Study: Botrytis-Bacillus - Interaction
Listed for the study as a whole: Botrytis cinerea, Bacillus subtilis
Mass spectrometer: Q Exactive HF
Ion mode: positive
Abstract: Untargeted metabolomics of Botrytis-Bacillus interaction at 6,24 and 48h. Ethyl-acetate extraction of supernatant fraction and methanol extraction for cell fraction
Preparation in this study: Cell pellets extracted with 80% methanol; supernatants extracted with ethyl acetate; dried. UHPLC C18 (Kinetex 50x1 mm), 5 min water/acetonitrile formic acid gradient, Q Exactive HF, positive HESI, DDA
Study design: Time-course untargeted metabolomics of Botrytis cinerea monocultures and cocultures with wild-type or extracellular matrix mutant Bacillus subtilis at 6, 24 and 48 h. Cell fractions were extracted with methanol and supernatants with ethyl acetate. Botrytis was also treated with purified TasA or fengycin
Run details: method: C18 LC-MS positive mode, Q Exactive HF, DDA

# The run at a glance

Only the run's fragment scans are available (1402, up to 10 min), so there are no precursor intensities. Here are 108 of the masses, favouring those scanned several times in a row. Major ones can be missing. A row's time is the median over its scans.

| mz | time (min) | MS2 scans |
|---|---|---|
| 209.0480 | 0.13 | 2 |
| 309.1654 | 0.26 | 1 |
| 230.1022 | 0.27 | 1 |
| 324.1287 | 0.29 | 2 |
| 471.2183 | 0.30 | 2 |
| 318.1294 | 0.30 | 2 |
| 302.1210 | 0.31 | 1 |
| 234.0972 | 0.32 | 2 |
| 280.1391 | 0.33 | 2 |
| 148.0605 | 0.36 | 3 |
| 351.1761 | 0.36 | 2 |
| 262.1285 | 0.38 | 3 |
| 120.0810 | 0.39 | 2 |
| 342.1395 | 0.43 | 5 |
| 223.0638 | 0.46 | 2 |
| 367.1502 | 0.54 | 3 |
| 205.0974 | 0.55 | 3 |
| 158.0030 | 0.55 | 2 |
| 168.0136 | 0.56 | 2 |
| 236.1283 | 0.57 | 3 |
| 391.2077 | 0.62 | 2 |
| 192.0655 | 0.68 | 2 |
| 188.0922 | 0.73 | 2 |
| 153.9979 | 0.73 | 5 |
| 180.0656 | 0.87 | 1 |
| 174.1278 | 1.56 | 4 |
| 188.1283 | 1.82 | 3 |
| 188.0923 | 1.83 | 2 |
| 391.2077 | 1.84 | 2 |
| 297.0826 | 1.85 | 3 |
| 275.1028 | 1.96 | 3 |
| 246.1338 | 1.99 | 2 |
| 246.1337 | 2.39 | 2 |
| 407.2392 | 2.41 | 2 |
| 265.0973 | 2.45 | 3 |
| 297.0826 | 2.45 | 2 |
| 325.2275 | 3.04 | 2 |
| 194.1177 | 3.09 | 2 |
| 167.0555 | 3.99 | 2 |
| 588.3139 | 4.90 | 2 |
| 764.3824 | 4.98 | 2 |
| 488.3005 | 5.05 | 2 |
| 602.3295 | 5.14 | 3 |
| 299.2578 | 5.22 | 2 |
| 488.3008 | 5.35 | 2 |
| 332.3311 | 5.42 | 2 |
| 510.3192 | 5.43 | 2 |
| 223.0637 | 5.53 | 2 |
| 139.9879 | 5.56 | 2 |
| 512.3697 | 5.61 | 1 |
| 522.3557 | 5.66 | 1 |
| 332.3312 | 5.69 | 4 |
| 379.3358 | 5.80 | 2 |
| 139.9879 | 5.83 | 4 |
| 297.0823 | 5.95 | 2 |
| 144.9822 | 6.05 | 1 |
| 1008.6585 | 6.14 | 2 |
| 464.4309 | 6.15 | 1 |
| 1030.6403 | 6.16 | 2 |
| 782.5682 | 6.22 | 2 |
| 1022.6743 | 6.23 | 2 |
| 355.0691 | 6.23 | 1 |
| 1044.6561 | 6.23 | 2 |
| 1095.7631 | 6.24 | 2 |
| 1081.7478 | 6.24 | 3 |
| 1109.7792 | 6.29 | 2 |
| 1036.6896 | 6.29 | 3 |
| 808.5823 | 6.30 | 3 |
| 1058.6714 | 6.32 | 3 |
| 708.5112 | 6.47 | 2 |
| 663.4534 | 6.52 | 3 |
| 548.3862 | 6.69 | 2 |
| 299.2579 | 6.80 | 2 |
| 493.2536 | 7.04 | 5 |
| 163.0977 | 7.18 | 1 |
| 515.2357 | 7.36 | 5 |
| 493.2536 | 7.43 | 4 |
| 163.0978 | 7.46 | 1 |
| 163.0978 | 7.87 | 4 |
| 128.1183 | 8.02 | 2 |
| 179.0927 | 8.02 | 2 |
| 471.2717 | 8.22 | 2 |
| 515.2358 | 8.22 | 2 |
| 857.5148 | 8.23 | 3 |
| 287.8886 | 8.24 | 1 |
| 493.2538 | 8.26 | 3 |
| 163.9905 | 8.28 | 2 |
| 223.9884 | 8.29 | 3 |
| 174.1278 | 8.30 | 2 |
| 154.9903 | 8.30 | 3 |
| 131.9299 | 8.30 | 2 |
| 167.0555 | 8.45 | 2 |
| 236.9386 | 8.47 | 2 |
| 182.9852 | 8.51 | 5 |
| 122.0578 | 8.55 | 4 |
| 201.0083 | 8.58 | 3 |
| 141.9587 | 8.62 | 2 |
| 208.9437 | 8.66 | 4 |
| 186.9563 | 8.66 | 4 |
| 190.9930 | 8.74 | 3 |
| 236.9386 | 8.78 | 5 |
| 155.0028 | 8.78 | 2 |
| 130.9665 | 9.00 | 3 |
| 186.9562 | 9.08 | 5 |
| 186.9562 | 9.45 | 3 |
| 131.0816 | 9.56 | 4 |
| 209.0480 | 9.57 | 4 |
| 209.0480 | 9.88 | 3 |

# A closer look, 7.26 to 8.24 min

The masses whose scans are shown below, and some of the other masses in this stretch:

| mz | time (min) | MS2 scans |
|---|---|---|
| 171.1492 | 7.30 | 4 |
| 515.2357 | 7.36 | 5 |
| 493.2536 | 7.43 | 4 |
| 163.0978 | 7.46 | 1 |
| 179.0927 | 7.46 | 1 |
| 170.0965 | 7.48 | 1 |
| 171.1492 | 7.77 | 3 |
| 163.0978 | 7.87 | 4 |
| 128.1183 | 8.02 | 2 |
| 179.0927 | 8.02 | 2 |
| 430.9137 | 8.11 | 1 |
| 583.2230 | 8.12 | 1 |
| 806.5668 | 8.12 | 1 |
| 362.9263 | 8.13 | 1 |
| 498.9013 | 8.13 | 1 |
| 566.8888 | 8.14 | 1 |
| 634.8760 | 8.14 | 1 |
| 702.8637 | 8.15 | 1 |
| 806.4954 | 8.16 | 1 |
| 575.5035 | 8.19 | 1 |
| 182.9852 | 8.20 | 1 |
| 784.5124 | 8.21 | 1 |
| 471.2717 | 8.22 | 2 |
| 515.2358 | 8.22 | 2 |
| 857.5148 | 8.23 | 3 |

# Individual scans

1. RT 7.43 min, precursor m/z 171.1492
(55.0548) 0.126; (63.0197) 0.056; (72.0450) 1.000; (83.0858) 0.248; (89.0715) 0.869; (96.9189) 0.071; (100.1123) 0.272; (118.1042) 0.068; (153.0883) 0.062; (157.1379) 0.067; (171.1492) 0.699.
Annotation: Likely formula C9H18N2O ([M+H]+, ion C9H19N2O+).
Possible structures for C9H18N2O [M+H]+ (probability): 3-Cyclohexyl-1,1-dimethylurea, CN(C)C(=O)NC1CCCCC1, p=27%; something else, p=73%
Annotated peaks: 55.0548 C4H7+ loss of C5H12N2O; 72.0450 C3H6NO+ loss of C6H13N; 83.0858 C6H11+ loss of C3H8N2O; 89.0715 C3H9N2O+ loss of C6H10; 100.1123 C6H14N+ loss of C3H5NO; 171.1492 precursor

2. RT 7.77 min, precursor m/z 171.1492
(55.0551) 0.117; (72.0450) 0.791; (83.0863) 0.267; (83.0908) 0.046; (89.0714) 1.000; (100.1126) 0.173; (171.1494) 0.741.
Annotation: Likely formula C9H18N2O ([M+H]+, ion C9H19N2O+).
Possible structures for C9H18N2O [M+H]+ (probability): 3-Cyclohexyl-1,1-dimethylurea, CN(C)C(=O)NC1CCCCC1, p=28%; something else, p=72%
Annotated peaks: 55.0551 C4H7+ loss of C5H12N2O; 72.0450 C3H6NO+ loss of C6H13N; 83.0863 C6H11+ loss of C3H8N2O; 89.0714 C3H9N2O+ loss of C6H10; 100.1126 C6H14N+ loss of C3H5NO; 171.1494 precursor

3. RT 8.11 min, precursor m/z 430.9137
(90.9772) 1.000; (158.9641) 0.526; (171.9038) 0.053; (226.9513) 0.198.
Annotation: Likely salt cluster ion.

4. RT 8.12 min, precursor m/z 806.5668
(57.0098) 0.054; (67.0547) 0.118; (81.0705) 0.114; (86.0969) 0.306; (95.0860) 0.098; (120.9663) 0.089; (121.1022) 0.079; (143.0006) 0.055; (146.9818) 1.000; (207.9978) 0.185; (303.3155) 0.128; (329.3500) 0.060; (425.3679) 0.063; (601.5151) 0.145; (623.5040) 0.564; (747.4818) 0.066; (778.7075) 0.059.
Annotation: Ion formula probably C44H82NNaO8P+. Likely class: Glycerophospholipids.
Annotated peaks: 67.0547 C5H7+; 81.0705 C6H9+; 86.0969 C5H12N+; 95.0860 C7H11+; 121.1022 C9H13+; 146.9818 C2H5NaO4P+; 207.9978 C3H8NNaO6P+

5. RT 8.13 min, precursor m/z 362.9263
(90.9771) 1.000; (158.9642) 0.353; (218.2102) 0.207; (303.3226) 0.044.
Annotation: Likely salt cluster ion.

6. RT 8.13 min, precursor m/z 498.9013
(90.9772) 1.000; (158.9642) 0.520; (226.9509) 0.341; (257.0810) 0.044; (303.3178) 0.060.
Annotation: Likely salt cluster ion.

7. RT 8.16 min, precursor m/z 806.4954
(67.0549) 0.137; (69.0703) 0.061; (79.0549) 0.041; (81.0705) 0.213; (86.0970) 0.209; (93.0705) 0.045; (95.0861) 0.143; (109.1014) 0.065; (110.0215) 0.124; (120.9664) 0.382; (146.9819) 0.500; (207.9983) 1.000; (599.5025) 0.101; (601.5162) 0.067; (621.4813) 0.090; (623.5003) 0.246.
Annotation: Likely formula C42H74NO10P ([M+Na]+, ion C42H74NNaO10P+). Likely class: Glycerophospholipids.
Annotated peaks: 67.0549 C5H7+; 69.0703 C5H9+; 79.0549 C6H7+; 81.0705 C6H9+; 86.0970 C5H12N+; 93.0705 C7H9+; 95.0861 C7H11+; 109.1014 C8H13+; 110.0215 C3H5NNaO2+; 146.9819 C2H5NaO4P+; 207.9983 C3H8NNaO6P+; 599.5025 C37H68NaO4+; 601.5162 C37H70NaO4+

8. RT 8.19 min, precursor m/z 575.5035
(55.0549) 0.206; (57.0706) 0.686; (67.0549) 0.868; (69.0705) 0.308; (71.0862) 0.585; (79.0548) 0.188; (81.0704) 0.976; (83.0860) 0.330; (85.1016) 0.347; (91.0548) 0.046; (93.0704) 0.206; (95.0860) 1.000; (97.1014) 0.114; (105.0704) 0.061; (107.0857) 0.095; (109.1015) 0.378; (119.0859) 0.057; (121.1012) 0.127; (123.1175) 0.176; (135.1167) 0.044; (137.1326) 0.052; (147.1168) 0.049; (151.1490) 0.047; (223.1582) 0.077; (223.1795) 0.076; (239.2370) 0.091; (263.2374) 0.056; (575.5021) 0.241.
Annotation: The ion is C37H67O4+. Likely class: Glycerolipids.
Annotated peaks: 55.0549 C4H7+; 57.0706 C4H9+; 67.0549 C5H7+; 69.0705 C5H9+; 71.0862 C5H11+; 79.0548 C6H7+; 81.0704 C6H9+; 83.0860 C6H11+; 85.1016 C6H13+; 91.0548 C7H7+; 93.0704 C7H9+; 95.0860 C7H11+; 97.1014 C7H13+; 105.0704 C8H9+; 107.0857 C8H11+; 109.1015 C8H13+; 119.0859 C9H11+; 121.1012 C9H13+; 123.1175 C9H15+; 135.1167 C10H15+; 137.1326 C10H17+; 147.1168 C11H15+; 151.1490 C11H19+; 239.2370 C16H31O+; 263.2374 C18H31O+; 575.5021 precursor

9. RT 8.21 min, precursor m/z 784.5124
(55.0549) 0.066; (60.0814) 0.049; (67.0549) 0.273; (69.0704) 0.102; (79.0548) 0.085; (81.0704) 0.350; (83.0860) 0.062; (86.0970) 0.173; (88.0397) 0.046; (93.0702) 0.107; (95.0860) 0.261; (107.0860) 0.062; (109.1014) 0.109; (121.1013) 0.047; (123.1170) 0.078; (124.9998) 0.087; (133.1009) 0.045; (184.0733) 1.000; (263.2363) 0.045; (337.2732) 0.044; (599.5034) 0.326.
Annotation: Appears at about the same time as scan 7, and together they fit one molecule, C42H74NO10P, as [M+Na]+ there and [M+H]+ here. PS 36:4, C42H74NO10P, [M+H]+; phosphatidylserine by its class-specific fragments. Sum composition; the individual chains are not resolved.
Annotated peaks: 55.0549 C4H7+; 67.0549 C5H7+; 69.0704 C5H9+; 79.0548 C6H7+; 81.0704 C6H9+; 83.0860 C6H11+; 88.0397 C3H6NO2+; 93.0702 C7H9+; 95.0860 C7H11+; 107.0860 C8H11+; 109.1014 C8H13+; 121.1013 C9H13+; 123.1170 C9H15+; 133.1009 C10H13+; 599.5034 C39H67O4+ loss of C3H8NO6P

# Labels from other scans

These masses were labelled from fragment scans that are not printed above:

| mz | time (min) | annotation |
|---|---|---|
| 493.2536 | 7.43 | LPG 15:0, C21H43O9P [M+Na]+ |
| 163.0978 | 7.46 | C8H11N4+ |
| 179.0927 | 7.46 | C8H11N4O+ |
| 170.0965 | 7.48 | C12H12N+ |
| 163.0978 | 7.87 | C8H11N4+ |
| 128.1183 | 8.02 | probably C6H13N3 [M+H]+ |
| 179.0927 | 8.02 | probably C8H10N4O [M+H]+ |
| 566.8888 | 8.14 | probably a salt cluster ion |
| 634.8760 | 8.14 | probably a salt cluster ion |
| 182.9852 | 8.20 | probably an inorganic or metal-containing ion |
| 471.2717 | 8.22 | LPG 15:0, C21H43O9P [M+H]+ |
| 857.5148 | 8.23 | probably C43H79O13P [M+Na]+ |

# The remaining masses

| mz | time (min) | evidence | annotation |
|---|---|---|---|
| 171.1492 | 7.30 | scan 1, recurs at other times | probably C9H18N2O [M+H]+ (perhaps background, or a peak's tail) |
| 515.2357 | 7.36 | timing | probably [M+2Na-H]+ of the molecule that gives 493.2536 (LPG 15:0) |
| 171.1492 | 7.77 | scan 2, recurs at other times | probably C9H18N2O [M+H]+ (perhaps background, or a peak's tail) |
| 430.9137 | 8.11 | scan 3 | probably a salt cluster ion |
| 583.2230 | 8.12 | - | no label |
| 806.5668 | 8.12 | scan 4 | tentatively C44H82NNaO8P+ |
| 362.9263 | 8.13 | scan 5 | probably a salt cluster ion |
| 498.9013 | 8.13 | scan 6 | probably a salt cluster ion |
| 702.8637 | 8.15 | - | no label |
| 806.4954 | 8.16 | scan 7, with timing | probably [M+Na]+ of the molecule that gives 784.5124 (PS 36:4) |
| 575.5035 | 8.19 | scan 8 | C37H67O4+ |
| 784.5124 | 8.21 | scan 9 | PS 36:4, C42H74NO10P [M+H]+ |
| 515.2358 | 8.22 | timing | probably [M+2Na-H]+ of the molecule that gives 471.2717 (LPG 15:0) |

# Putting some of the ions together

- At 7.43 min, 2 masses probably come from one molecule, LPG 15:0 (C21H43O9P): 493.2536 [M+Na]+ and 515.2357 [M+2Na-H]+.
- At 8.21 min, 2 masses probably come from one molecule, PS 36:4 (C42H74NO10P): 784.5124 [M+H]+ and 806.4954 [M+Na]+.
- At 8.22 min, 2 masses probably come from one molecule, LPG 15:0 (C21H43O9P): 471.2717 [M+H]+ and 515.2358 [M+2Na-H]+.